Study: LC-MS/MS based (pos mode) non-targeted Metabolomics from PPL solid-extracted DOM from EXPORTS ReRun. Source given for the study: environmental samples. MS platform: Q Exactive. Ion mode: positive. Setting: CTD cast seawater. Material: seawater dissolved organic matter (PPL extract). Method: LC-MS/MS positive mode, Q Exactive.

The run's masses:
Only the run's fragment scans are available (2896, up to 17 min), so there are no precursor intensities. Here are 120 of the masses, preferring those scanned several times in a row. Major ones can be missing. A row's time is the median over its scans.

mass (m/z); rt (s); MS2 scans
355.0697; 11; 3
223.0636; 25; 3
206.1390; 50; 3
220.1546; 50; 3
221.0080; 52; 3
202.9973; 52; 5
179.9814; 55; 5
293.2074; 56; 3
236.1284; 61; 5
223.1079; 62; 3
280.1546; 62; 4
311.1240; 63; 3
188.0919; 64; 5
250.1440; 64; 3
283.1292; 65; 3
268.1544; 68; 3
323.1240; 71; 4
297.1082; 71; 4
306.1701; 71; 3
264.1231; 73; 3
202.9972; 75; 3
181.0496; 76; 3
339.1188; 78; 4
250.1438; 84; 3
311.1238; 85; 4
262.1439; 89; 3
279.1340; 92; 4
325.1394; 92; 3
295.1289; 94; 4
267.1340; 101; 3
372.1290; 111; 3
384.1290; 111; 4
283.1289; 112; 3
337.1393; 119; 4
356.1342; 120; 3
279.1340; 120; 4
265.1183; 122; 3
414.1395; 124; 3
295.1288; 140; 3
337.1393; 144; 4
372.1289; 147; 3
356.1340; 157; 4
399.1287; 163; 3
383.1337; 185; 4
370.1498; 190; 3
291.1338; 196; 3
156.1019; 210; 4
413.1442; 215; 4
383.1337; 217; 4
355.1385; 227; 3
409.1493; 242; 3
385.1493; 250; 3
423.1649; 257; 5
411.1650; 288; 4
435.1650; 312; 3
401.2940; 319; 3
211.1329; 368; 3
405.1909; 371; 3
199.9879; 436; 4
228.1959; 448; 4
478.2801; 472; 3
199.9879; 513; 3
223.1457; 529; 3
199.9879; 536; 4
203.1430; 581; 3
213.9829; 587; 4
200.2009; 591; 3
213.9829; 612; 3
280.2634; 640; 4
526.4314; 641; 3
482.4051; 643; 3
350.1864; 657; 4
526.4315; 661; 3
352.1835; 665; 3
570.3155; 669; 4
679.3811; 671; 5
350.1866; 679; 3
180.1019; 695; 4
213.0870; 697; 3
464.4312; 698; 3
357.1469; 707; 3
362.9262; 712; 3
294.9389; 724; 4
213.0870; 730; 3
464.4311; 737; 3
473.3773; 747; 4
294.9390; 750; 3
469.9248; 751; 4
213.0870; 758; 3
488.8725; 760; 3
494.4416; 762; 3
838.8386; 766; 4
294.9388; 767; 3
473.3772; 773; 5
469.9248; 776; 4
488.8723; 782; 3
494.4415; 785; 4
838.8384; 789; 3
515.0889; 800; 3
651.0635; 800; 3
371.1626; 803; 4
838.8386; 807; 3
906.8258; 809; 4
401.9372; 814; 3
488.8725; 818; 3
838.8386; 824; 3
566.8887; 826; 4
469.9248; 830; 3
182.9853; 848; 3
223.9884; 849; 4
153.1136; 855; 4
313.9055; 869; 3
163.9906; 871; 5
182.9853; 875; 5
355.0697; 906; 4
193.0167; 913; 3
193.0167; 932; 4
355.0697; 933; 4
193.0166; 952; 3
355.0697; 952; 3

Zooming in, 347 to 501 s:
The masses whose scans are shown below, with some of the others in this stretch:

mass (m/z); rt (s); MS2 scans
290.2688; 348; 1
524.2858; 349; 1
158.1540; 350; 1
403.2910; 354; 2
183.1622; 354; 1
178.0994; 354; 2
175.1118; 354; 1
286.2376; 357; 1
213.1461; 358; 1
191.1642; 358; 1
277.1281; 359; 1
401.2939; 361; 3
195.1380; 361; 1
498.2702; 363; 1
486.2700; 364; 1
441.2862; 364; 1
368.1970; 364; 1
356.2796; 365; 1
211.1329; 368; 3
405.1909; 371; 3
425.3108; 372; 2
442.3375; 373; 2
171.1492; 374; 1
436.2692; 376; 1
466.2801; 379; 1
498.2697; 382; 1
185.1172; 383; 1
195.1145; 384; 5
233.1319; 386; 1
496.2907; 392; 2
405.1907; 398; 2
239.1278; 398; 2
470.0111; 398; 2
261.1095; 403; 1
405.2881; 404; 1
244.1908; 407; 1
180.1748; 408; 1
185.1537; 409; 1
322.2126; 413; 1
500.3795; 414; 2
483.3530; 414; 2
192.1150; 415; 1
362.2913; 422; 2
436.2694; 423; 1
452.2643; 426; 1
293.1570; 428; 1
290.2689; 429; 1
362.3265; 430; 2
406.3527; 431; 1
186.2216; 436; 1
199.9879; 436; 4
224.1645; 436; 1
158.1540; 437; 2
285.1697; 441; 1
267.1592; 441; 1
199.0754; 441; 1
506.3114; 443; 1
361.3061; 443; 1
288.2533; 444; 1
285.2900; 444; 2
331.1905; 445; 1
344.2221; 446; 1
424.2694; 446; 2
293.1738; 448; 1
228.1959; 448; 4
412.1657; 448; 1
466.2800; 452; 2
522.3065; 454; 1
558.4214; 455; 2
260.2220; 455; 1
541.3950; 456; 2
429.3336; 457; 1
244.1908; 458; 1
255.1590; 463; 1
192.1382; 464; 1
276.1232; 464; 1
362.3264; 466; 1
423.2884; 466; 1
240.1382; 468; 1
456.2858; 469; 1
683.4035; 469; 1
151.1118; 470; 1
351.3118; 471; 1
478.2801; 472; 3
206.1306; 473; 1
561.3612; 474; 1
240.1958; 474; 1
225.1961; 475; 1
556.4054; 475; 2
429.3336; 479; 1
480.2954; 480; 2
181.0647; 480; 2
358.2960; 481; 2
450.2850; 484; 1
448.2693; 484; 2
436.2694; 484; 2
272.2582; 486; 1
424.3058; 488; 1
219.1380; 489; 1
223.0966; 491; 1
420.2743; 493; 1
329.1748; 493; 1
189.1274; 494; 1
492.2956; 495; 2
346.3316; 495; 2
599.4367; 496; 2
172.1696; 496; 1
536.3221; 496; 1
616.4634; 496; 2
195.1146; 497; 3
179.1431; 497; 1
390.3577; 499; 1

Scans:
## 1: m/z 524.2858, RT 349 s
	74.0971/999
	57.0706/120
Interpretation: Ion formula probably C27H42NO9+. Confidence 0.71.
Fragment ions: m/z 74.0971 C4H12N+; m/z 57.0706 C4H9+

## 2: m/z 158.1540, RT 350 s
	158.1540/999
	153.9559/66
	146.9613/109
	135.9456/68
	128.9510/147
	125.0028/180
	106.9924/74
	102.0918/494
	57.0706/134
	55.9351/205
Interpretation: C9H20NO+; most likely C9H19NO as [M+H]+. No structure assigned.

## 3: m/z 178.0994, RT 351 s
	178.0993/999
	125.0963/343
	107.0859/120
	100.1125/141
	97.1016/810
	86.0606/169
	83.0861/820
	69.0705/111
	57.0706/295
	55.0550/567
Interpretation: C8H17ClNO+; most likely C8H16ClNO as [M+H]+. No structure assigned. Confidence 0.89.
Fragment ions: m/z 178.0993 C8H17ClNO+ (precursor); m/z 100.1125 C6H14N+ (loss of C2H3ClO); m/z 97.1016 C7H13+ (loss of CH4ClNO); m/z 86.0606 C4H8NO+ (loss of C4H9Cl); m/z 83.0861 C6H11+ (loss of C2H6ClNO); m/z 69.0705 C5H9+ (loss of C3H8ClNO); m/z 57.0706 C4H9+ (loss of C4H8ClNO); m/z 55.0550 C4H7+ (loss of C4H10ClNO)
Candidates for C8H16ClNO [M+H]+, with the chance of each: 0.34 8-chlorooctanamide, NC(=O)CCCCCCCCl; 0.06 3-chlorooctanamide, CCCCCC(Cl)CC(N)=O; 0.60 none of these

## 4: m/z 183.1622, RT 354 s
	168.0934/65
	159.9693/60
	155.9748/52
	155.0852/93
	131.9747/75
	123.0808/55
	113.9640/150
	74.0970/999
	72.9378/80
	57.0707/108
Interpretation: By mass alone: 74.0970 C4H12N+.

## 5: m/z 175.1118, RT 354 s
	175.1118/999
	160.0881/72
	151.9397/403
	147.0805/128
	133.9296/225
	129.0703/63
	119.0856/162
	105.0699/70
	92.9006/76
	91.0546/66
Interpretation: Composition C12H15O+; not identified further.

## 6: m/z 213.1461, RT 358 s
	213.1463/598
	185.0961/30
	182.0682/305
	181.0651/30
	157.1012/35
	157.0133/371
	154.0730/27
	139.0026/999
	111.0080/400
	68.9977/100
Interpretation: Composition C10H22NaO3+; not identified further. This ion alone may not settle the call. Some main peaks are unassigned, so the spectrum may be mixed.

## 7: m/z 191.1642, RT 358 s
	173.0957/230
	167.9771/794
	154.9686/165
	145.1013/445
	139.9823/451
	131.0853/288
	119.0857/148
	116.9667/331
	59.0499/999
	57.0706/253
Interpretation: C10H23O3+; most likely C10H22O3 as [M+H]+. No structure assigned. Some main peaks are unassigned, so the spectrum may be mixed.

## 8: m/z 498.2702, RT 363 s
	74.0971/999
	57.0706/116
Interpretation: Ranked ion formulas (unconfirmed): C25H40NO9+, score 0.34. By mass alone: 74.0971 C4H12N+.

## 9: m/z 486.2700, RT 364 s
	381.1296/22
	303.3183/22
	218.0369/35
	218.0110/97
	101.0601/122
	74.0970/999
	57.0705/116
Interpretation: By mass alone: 101.0601 C5H9O2+, 74.0970 C4H12N+.

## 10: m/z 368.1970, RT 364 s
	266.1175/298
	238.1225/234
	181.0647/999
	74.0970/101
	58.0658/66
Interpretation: Ion formula probably C21H26N3O3+. Confidence 0.80.
Fragment ions: m/z 266.1175 C17H16NO2+ (loss of C4H10N2O); m/z 238.1225 C16H16NO+ (loss of C5H10N2O2); m/z 181.0647 C13H9O+ (loss of C8H17N3O2); m/z 74.0970 C4H12N+; m/z 58.0658 C3H8N+

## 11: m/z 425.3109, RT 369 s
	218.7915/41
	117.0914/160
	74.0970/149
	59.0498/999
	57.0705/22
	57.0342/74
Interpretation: [M+H]+ of C21H44O8; a weak lead is CC(O)COCC(C)OCC(C)OCC(C)OCC(C)OCC(C)OCC(C)O or something close to it. Confidence 0.52.
Fragment ions: m/z 117.0914 C6H13O2+; m/z 59.0498 C3H7O+; m/z 57.0342 C3H5O+

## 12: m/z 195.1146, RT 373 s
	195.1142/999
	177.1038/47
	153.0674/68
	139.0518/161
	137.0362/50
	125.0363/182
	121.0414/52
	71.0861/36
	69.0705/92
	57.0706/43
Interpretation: [M+H]+ of C8H19O3P; a weak lead is Octylphosphonic acid, CCCCCCCCP(=O)(O)O or something close to it. Confidence 0.61.
Fragment ions: m/z 195.1142 C8H20O3P+ (precursor); m/z 153.0674 C5H14O3P+ (loss of C3H6); m/z 139.0518 C4H12O3P+ (loss of C4H8); m/z 137.0362 C4H10O3P+ (loss of C4H10); m/z 125.0363 C3H10O3P+ (loss of C5H10); m/z 71.0861 C5H11+ (loss of C3H9O3P); m/z 69.0705 C5H9+; m/z 57.0706 C4H9+ (loss of C4H11O3P)
Candidates for C8H19O3P [M+H]+, with the chance of each: 0.41 Octylphosphonic acid, CCCCCCCCP(=O)(O)O; 0.59 none of these

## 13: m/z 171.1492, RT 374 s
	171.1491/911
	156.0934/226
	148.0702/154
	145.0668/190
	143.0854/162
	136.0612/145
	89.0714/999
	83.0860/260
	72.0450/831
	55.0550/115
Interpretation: [M+H]+ of C9H18N2O; best candidate, uncertain: 3-Cyclohexyl-1,1-dimethylurea, CN(C)C(=O)NC1CCCCC1. Confidence 0.53.
Fragment ions: m/z 171.1491 C9H19N2O+ (precursor); m/z 89.0714 C3H9N2O+ (loss of C6H10); m/z 83.0860 C6H11+ (loss of C3H8N2O); m/z 72.0450 C3H6NO+ (loss of C6H13N); m/z 55.0550 C4H7+ (loss of C5H12N2O)
Candidates for C9H18N2O [M+H]+, with the chance of each: 0.53 3-Cyclohexyl-1,1-dimethylurea, CN(C)C(=O)NC1CCCCC1; 0.47 none of these

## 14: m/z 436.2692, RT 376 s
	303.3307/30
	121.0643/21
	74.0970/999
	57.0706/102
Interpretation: Ranked ion formulas (unconfirmed): C24H38NO6+, score 0.40. By mass alone: 74.0970 C4H12N+.

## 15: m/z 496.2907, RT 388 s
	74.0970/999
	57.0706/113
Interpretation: Ranked ion formulas (unconfirmed): C26H42NO8+, score 0.54. If C26H42NO8+: fragments: 74.0970 C4H12N+, 57.0706 C4H9+.

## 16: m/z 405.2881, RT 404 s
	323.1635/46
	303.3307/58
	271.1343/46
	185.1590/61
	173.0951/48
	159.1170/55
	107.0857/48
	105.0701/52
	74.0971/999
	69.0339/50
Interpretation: By mass alone: 159.1170 C12H15+, 105.0701 C8H9+, 74.0971 C4H12N+, 69.0339 C4H5O+.

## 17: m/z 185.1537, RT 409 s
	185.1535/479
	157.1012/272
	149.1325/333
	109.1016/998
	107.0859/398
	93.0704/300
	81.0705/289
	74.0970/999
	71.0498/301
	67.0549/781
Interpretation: C11H21O2+; most likely C11H20O2 as [M+H]+. No structure assigned. Confidence 0.89.
Fragment ions: m/z 185.1535 C11H21O2+ (precursor); m/z 149.1325 C11H17+ (loss of 2 H2O); m/z 109.1016 C8H13+ (loss of C3H8O2); m/z 107.0859 C8H11+; m/z 93.0704 C7H9+; m/z 81.0705 C6H9+ (loss of C5H12O2); m/z 71.0498 C4H7O+ (loss of C7H14O); m/z 67.0549 C5H7+ (loss of C6H14O2)

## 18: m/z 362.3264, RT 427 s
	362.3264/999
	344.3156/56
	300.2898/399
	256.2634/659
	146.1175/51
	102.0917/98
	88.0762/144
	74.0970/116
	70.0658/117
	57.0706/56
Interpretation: [M+H]+ of C20H43NO4; a weak lead is CCCCCCCCCCCCN(CCOCCO)CCOCCO or something close to it. Confidence 0.55.
Fragment ions: m/z 362.3264 C20H44NO4+ (precursor); m/z 300.2898 C18H38NO2+ (loss of C2H6O2); m/z 256.2634 C16H34NO+ (loss of C4H10O3); m/z 146.1175 C7H16NO2+; m/z 102.0917 C5H12NO+; m/z 88.0762 C4H10NO+; m/z 74.0970 C4H12N+; m/z 70.0658 C4H8N+; m/z 57.0706 C4H9+

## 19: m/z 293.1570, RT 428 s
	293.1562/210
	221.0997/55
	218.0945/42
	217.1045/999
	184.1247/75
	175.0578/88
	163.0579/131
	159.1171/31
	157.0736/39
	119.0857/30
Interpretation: Ranked ion formulas (unconfirmed): C17H25O2S+, score 0.83. If C17H25O2S+: fragment formulas: 221.0997 C13H17OS+, 217.1045 C14H17S+, 175.0578 C11H11S+, 163.0579 C10H11S+.

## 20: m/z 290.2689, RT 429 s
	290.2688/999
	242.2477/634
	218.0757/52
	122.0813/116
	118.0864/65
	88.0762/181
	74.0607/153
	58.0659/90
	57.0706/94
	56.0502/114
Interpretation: C16H36NO3+; most likely C16H35NO3 as [M+H]+. No structure assigned. Confidence 0.90.
Fragment ions: m/z 290.2688 C16H36NO3+ (precursor); m/z 242.2477 C15H32NO+ (loss of CH4O2); m/z 122.0813 C4H12NO3+ (loss of C12H24); m/z 118.0864 C5H12NO2+ (loss of C11H24O); m/z 88.0762 C4H10NO+; m/z 74.0607 C3H8NO+; m/z 58.0659 C3H8N+; m/z 57.0706 C4H9+; m/z 56.0502 C3H6N+
Candidates for C16H35NO3 [M+H]+, with the chance of each: 0.49 N,N-bis(2-hydroxyethyl)dodecan-1-amine oxide, CCCCCCCCCCCC[N+]([O-])(CCO)CCO; 0.51 none of these

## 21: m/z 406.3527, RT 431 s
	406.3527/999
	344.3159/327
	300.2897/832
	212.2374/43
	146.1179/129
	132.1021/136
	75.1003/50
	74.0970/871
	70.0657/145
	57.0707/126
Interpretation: [M+H]+ of C22H47NO5; a weak lead is CCCCCCCCCCCCN(CCOCCO)CCOCCOCCO or something close to it. Confidence 0.51.
Fragment ions: m/z 406.3527 C22H48NO5+ (precursor); m/z 344.3159 C20H42NO3+ (loss of C2H6O2); m/z 300.2897 C18H38NO2+ (loss of C4H10O3); m/z 212.2374 C14H30N+ (loss of C8H18O5); m/z 146.1179 C7H16NO2+; m/z 132.1021 C6H14NO2+; m/z 74.0970 C4H12N+; m/z 70.0657 C4H8N+; m/z 57.0707 C4H9+

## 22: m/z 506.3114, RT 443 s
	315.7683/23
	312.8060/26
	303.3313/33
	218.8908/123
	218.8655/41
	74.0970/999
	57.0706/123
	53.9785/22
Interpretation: Ranked ion formulas (unconfirmed): C28H44NO7+, score 0.25. By mass alone: 74.0970 C4H12N+.

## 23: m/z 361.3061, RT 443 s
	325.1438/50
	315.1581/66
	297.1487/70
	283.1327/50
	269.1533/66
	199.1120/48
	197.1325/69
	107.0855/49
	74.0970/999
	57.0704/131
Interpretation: Ion formula probably C19H41N2O4+. Confidence 0.51.
Fragment ions: m/z 197.1325 C15H17+; m/z 107.0855 C8H11+; m/z 74.0970 C4H12N+; m/z 57.0704 C4H9+

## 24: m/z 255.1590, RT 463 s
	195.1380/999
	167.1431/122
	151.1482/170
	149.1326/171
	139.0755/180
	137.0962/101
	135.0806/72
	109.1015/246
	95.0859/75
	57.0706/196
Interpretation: Composition C14H23O4+; not identified further. Confidence 0.99.
Fragment ions: m/z 195.1380 C12H19O2+ (loss of C2H4O2); m/z 167.1431 C11H19O+ (loss of C3H4O3); m/z 151.1482 C11H19+ (loss of C3H4O4); m/z 149.1326 C11H17+ (loss of C3H6O4); m/z 139.0755 C8H11O2+ (loss of C6H12O2); m/z 137.0962 C9H13O+ (loss of C5H10O3); m/z 135.0806 C9H11O+ (loss of C5H12O3); m/z 109.1015 C8H13+ (loss of C6H10O4); m/z 95.0859 C7H11+ (loss of C7H12O4); m/z 57.0706 C4H9+ (loss of C10H14O4)

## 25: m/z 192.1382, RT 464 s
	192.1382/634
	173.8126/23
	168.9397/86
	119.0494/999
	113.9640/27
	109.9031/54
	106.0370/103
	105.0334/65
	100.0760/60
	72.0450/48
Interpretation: Composition C12H18NO+; not identified further. Confidence 1.00.
Fragment ions: m/z 192.1382 C12H18NO+ (precursor); m/z 119.0494 C8H7O+ (loss of C4H11N); m/z 105.0334 C7H5O+ (loss of C5H13N); m/z 100.0760 C5H10NO+ (loss of C7H8); m/z 72.0450 C3H6NO+ (loss of C9H12)

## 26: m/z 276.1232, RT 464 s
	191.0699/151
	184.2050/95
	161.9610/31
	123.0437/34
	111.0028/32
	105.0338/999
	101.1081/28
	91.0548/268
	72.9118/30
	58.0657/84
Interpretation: Composition C15H18NO4+; not identified further. Confidence 0.99.
Fragment ions: m/z 191.0699 C11H11O3+ (loss of C4H7NO); m/z 105.0338 C7H5O+ (loss of C8H13NO3); m/z 91.0548 C7H7+ (loss of C8H11NO4); m/z 58.0657 C3H8N+

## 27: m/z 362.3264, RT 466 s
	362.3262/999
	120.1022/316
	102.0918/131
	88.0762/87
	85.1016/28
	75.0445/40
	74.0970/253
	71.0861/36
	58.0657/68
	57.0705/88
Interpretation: Composition C20H44NO4+; not identified further. Confidence 1.00.
Fragment ions: m/z 362.3262 C20H44NO4+ (precursor); m/z 120.1022 C5H14NO2+; m/z 102.0918 C5H12NO+; m/z 88.0762 C4H10NO+; m/z 85.1016 C6H13+; m/z 75.0445 C3H7O2+; m/z 74.0970 C4H12N+; m/z 71.0861 C5H11+; m/z 58.0657 C3H8N+; m/z 57.0705 C4H9+

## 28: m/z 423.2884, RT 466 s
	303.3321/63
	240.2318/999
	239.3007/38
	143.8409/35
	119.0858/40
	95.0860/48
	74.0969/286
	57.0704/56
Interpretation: Ion formula probably C20H43N2O5S+.

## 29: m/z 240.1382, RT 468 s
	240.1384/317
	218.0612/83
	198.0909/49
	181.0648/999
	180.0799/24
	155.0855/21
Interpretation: Composition C16H18NO+; not identified further. Confidence 0.99.
Fragment ions: m/z 240.1384 C16H18NO+ (precursor); m/z 198.0909 C13H12NO+ (loss of C3H6); m/z 181.0648 C13H9O+ (loss of C3H9N)

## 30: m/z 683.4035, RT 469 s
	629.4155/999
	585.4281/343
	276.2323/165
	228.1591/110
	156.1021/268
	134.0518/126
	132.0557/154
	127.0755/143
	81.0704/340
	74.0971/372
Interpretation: Losses from the precursor: H3PO4 to 585.4281. By mass alone: 156.1021 C8H14NO2+, 132.0557 C7H6N3+, 127.0755 C7H11O2+, 81.0704 C6H9+, 74.0971 C4H12N+.

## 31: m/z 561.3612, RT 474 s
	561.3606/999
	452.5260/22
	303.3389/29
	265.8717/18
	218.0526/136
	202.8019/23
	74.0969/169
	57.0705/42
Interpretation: By mass alone: 74.0969 C4H12N+, 57.0705 C4H9+.

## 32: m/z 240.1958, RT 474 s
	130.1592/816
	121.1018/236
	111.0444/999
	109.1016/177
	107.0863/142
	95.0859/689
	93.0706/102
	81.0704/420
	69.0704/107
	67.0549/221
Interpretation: Composition C14H26NO2+; not identified further. Confidence 0.99.
Fragment ions: m/z 121.1018 C9H13+ (loss of C5H13NO2); m/z 111.0444 C6H7O2+ (loss of C8H19N); m/z 109.1016 C8H13+ (loss of C6H13NO2); m/z 107.0863 C8H11+ (loss of C6H15NO2); m/z 95.0859 C7H11+ (loss of C7H15NO2); m/z 93.0706 C7H9+ (loss of C7H17NO2); m/z 81.0704 C6H9+ (loss of C8H17NO2); m/z 69.0704 C5H9+ (loss of C9H17NO2); m/z 67.0549 C5H7+ (loss of C9H19NO2)

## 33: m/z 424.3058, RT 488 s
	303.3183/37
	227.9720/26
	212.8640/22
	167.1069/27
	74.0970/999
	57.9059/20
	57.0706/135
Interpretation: Ion formula probably C24H42NO5+. Confidence 0.68.
Fragment ions: m/z 74.0970 C4H12N+; m/z 57.0706 C4H9+

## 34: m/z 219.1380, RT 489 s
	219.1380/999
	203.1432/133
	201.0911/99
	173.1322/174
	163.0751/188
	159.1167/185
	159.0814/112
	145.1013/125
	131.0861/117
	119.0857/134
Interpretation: Composition C14H19O2+; not identified further. Confidence 1.00.
Fragment ions: m/z 219.1380 C14H19O2+ (precursor); m/z 173.1322 C13H17+ (loss of CH2O2); m/z 163.0751 C10H11O2+ (loss of C4H8); m/z 159.1167 C12H15+ (loss of C2H4O2); m/z 159.0814 C11H11O+ (loss of C3H8O); m/z 145.1013 C11H13+ (loss of C3H6O2); m/z 131.0861 C10H11+ (loss of C4H8O2); m/z 119.0857 C9H11+ (loss of C5H8O2)

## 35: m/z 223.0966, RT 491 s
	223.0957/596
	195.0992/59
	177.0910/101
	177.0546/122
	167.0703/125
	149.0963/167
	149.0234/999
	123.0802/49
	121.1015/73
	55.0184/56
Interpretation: C12H15O4+; most likely C12H14O4 as [M+H]+. No structure assigned. Confidence 0.77.
Fragment ions: m/z 223.0957 C12H15O4+ (precursor); m/z 177.0910 C11H13O2+ (loss of CH2O2); m/z 177.0546 C10H9O3+ (loss of C2H6O); m/z 167.0703 C9H11O3+ (loss of C3H4O); m/z 149.0963 C10H13O+ (loss of C2H2O3); m/z 149.0234 C8H5O3+ (loss of C4H10O); m/z 123.0802 C8H11O+ (loss of C4H4O3); m/z 121.1015 C9H13+ (loss of C3H2O4); m/z 55.0184 C3H3O+ (loss of C9H12O3)

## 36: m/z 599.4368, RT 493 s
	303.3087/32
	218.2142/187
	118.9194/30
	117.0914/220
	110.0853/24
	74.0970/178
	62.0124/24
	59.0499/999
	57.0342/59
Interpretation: Likely PPG (10), CC(O)COC(C)COC(C)COC(C)COC(C)COC(C)COC(C)COC(C)COC(C)COC(C)CO or a close isomer (C30H62O11, [M+H]+). Confidence 0.84. Likely class: Organooxygen compounds.
Fragment ions: m/z 117.0914 C6H13O2+; m/z 59.0499 C3H7O+; m/z 57.0342 C3H5O+
Candidates for C30H62O11 [M+H]+, with the chance of each: 0.45 PPG (10), CC(O)COC(C)COC(C)COC(C)COC(C)COC(C)COC(C)COC(C)COC(C)COC(C)CO; 0.11 CC(O)COC(C)COC(C)COC(C)COC(C)COCC(C)OCC(C)OCC(C)OCC(C)OCC(C)O; 0.44 none of these

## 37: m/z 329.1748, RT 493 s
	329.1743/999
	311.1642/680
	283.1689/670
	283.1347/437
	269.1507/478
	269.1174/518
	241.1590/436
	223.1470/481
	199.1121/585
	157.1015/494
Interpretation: Composition C20H25O4+; not identified further. Confidence 1.00.
Fragment ions: m/z 329.1743 C20H25O4+ (precursor); m/z 311.1642 C20H23O3+ (loss of H2O); m/z 269.1174 C17H17O3+ (loss of C3H8O); m/z 241.1590 C17H21O+ (loss of C3H4O3); m/z 199.1121 C14H15O+ (loss of C6H10O3); m/z 157.1015 C12H13+ (loss of C8H12O4)
Candidates for C20H24O4 [M+H]+, with the chance of each: 0.08 Bharangin, CC(C)C1=CC2=CC=C3C(C)(C)CC(=O)OC3(C)CC2=C(O)C1=O; 0.04 Pallavicinolide A, C=CC1C(C)(C)C(=O)C2CC=C3C(=O)OC4C3C2C1(C)C4C(C)=O; 0.88 none of these

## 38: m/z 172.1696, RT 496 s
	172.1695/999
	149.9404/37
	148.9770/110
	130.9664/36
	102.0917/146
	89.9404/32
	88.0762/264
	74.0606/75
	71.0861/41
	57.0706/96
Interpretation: C10H22NO+; most likely C10H21NO as [M+H]+. No structure assigned. Confidence 0.99.
Fragment ions: m/z 172.1695 C10H22NO+ (precursor); m/z 102.0917 C5H12NO+ (loss of C5H10); m/z 88.0762 C4H10NO+ (loss of C6H12); m/z 74.0606 C3H8NO+ (loss of C7H14); m/z 71.0861 C5H11+ (loss of C5H11NO); m/z 57.0706 C4H9+ (loss of C6H13NO)
Candidates for C10H21NO [M+H]+, with the chance of each: 0.49 Decanamide, CCCCCCCCCC(N)=O; 0.51 none of these

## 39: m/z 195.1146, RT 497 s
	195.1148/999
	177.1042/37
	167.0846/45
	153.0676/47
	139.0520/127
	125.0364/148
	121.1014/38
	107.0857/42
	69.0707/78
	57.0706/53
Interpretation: [M+H]+ of C8H19O3P; a weak lead is Octylphosphonic acid, CCCCCCCCP(=O)(O)O or something close to it. Confidence 0.50.
Fragment ions: m/z 195.1148 C8H20O3P+ (precursor); m/z 167.0846 C6H16O3P+ (loss of C2H4); m/z 153.0676 C5H14O3P+ (loss of C3H6); m/z 139.0520 C4H12O3P+ (loss of C4H8); m/z 125.0364 C3H10O3P+ (loss of C5H10); m/z 107.0857 C8H11+; m/z 69.0707 C5H9+; m/z 57.0706 C4H9+ (loss of C4H11O3P)
Candidates for C8H19O3P [M+H]+, with the chance of each: 0.27 Octylphosphonic acid, CCCCCCCCP(=O)(O)O; 0.73 none of these

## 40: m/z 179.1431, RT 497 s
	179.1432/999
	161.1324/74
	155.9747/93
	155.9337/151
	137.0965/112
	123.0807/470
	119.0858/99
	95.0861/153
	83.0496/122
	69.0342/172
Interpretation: C12H19O+; most likely C12H18O as [M+H]+. No structure assigned. Confidence 0.94.
Fragment ions: m/z 179.1432 C12H19O+ (precursor); m/z 161.1324 C12H17+ (loss of H2O); m/z 137.0965 C9H13O+ (loss of C3H6); m/z 123.0807 C8H11O+ (loss of C4H8); m/z 119.0858 C9H11+ (loss of C3H8O); m/z 95.0861 C7H11+ (loss of C5H8O); m/z 83.0496 C5H7O+ (loss of C7H12); m/z 69.0342 C4H5O+ (loss of C8H14)

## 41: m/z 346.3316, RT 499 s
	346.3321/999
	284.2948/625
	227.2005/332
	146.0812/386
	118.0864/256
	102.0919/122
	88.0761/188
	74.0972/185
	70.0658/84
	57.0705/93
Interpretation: Ion formula probably C20H44NO3+. Confidence 0.85.
Fragment ions: m/z 346.3321 C20H44NO3+ (precursor); m/z 284.2948 C18H38NO+ (loss of C2H6O2); m/z 57.0705 C4H9+

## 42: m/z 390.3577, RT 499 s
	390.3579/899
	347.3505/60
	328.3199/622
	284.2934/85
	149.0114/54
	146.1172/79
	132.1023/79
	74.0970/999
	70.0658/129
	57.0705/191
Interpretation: C22H48NO4+; most likely C22H47NO4 as [M+H]+. No structure assigned. This scan alone may not settle the call. Confidence 0.72.
Fragment ions: m/z 390.3579 C22H48NO4+ (precursor); m/z 146.1172 C7H16NO2+; m/z 132.1023 C6H14NO2+; m/z 74.0970 C4H12N+; m/z 70.0658 C4H8N+; m/z 57.0705 C4H9+
Candidates for C22H47NO4 [M+H]+, with the chance of each: 0.10 CCCCCCCCCCCCCCN(CCO)CCOCCOCCO (in silico); 0.90 none of these

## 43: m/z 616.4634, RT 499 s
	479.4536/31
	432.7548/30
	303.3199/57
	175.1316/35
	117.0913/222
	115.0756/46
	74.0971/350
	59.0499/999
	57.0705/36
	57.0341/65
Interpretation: Appears at about the same time as scan 36, and the two masses fit one molecule, C30H62O11, as [M+H]+ there and [M+NH4]+ here. So this ion is probably C30H66NO11+.
Fragment ions: m/z 117.0913 C6H13O2+; m/z 115.0756 C6H11O2+; m/z 59.0499 C3H7O+; m/z 57.0341 C3H5O+

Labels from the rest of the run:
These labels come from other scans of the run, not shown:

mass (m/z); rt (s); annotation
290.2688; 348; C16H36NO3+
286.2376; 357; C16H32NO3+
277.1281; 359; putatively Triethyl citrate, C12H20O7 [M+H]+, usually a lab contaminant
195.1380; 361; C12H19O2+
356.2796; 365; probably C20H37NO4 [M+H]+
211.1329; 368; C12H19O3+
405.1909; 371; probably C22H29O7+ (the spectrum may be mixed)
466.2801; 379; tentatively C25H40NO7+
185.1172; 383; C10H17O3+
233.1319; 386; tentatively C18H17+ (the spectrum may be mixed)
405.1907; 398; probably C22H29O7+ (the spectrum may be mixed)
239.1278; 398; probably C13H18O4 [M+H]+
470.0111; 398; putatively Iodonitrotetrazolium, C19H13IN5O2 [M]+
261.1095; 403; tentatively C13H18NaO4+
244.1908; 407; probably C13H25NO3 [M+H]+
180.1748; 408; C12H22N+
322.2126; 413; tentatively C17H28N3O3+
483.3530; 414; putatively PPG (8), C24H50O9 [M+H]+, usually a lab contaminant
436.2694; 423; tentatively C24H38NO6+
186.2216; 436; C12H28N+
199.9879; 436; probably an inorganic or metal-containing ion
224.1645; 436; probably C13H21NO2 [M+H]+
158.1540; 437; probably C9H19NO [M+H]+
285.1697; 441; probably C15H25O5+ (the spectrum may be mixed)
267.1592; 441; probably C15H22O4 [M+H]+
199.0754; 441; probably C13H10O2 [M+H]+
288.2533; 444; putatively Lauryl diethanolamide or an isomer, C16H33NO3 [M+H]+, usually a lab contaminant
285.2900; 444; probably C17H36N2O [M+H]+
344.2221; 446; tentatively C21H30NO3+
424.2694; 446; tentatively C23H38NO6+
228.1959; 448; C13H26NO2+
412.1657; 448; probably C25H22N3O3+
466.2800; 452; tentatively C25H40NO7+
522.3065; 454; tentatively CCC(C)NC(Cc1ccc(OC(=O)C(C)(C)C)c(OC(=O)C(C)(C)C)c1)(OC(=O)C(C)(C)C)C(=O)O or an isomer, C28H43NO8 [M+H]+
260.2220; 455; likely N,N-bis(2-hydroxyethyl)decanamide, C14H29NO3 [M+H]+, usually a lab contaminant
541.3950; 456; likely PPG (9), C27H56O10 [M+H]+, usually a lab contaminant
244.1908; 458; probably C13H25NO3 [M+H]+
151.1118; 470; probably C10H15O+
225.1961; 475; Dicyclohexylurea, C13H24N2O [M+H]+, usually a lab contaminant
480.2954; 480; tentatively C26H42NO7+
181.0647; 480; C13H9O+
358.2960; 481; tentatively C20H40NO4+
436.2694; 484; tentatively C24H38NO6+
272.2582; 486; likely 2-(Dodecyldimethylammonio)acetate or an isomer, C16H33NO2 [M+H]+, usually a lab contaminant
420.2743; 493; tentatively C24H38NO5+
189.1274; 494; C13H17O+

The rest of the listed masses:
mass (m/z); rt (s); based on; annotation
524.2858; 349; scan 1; tentatively C27H42NO9+
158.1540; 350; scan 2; probably C9H19NO [M+H]+
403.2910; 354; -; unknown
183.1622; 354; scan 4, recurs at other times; unknown (perhaps background, or a peak's tail)
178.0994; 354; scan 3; probably C8H16ClNO [M+H]+
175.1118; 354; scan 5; probably C12H15O+
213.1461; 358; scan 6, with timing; probably [M+Na]+ of the molecule that gives 191.1642 (C10H22O3)
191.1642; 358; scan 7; probably C10H22O3 [M+H]+ (the spectrum may be mixed)
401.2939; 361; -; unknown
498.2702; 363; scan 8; unknown
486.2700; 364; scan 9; unknown
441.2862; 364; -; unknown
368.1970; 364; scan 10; tentatively C21H26N3O3+
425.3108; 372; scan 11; tentatively CC(O)COCC(C)OCC(C)OCC(C)OCC(C)OCC(C)OCC(C)O or an isomer, C21H44O8 [M+H]+, usually a lab contaminant
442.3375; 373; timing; probably [M+NH4]+ of the molecule that gives 425.3108 (tentatively CC(O)COCC(C)OCC(C)OCC(C)OCC(C)OCC(C)OCC(C)O or an isomer), usually a lab contaminant
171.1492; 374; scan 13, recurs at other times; tentatively 3-Cyclohexyl-1,1-dimethylurea, C9H18N2O [M+H]+ (perhaps background, or a peak's tail)
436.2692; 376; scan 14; unknown
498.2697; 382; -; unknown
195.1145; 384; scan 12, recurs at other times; tentatively Octylphosphonic acid or an isomer, C8H19O3P [M+H]+, usually a lab contaminant (perhaps background, or a peak's tail)
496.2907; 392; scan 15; unknown
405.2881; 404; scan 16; unknown
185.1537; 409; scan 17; probably C11H20O2 [M+H]+
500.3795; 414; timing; probably [M+NH4]+ of the molecule that gives 483.3530 (putatively PPG (8)), usually a lab contaminant
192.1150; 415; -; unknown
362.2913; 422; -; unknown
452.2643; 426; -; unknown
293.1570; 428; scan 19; unknown
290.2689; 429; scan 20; probably C16H35NO3 [M+H]+
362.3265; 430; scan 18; tentatively CCCCCCCCCCCCN(CCOCCO)CCOCCO or an isomer, C20H43NO4 [M+H]+, usually a lab contaminant
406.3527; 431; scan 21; tentatively CCCCCCCCCCCCN(CCOCCO)CCOCCOCCO or an isomer, C22H47NO5 [M+H]+, usually a lab contaminant
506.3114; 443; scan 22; unknown
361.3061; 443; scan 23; tentatively C19H41N2O4+
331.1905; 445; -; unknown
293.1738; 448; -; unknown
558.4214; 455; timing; probably [M+NH4]+ of the molecule that gives 541.3950 (likely PPG (9)), usually a lab contaminant
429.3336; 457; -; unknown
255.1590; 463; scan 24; C14H23O4+
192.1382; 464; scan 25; C12H18NO+
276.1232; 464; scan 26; C15H18NO4+
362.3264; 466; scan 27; C20H44NO4+
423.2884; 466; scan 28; tentatively C20H43N2O5S+
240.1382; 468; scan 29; C16H18NO+
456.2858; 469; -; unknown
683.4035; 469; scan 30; unknown
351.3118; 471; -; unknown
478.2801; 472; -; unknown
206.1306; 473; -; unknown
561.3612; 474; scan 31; unknown
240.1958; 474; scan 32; C14H26NO2+
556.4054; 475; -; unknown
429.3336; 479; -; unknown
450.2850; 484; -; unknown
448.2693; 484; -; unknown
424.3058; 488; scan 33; tentatively C24H42NO5+
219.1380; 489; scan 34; C14H19O2+
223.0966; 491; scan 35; probably C12H14O4 [M+H]+
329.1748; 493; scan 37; C20H25O4+
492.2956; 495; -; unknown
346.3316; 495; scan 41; tentatively C20H44NO3+
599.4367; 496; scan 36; likely PPG (10) or an isomer, C30H62O11 [M+H]+, usually a lab contaminant
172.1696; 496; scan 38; probably C10H21NO [M+H]+
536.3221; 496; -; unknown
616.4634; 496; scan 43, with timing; probably [M+NH4]+ of the molecule that gives 599.4367 (likely PPG (10) or an isomer), usually a lab contaminant
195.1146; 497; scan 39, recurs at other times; tentatively Octylphosphonic acid or an isomer, C8H19O3P [M+H]+, usually a lab contaminant (perhaps background, or a peak's tail)
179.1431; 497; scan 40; probably C12H18O [M+H]+
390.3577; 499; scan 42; probably C22H47NO4 [M+H]+

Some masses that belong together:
- At 358 s, 2 masses probably come from one molecule, C10H22O3: 191.1642 [M+H]+ and 213.1461 [M+Na]+.
- At 372 s, 2 masses probably come from one molecule, tentatively CC(O)COCC(C)OCC(C)OCC(C)OCC(C)OCC(C)OCC(C)O or an isomer (C21H44O8), usually a lab contaminant: 425.3108 [M+H]+ and 442.3375 [M+NH4]+.
- At 414 s, 2 masses probably come from one molecule, putatively PPG (8) (C24H50O9), usually a lab contaminant: 483.3530 [M+H]+ and 500.3795 [M+NH4]+.
- At 456 s, 2 masses probably come from one molecule, likely PPG (9) (C27H56O10), usually a lab contaminant: 541.3950 [M+H]+ and 558.4214 [M+NH4]+.
- At 496 s, 2 masses probably come from one molecule, likely PPG (10) or an isomer (C30H62O11), usually a lab contaminant: 599.4367 [M+H]+ and 616.4634 [M+NH4]+.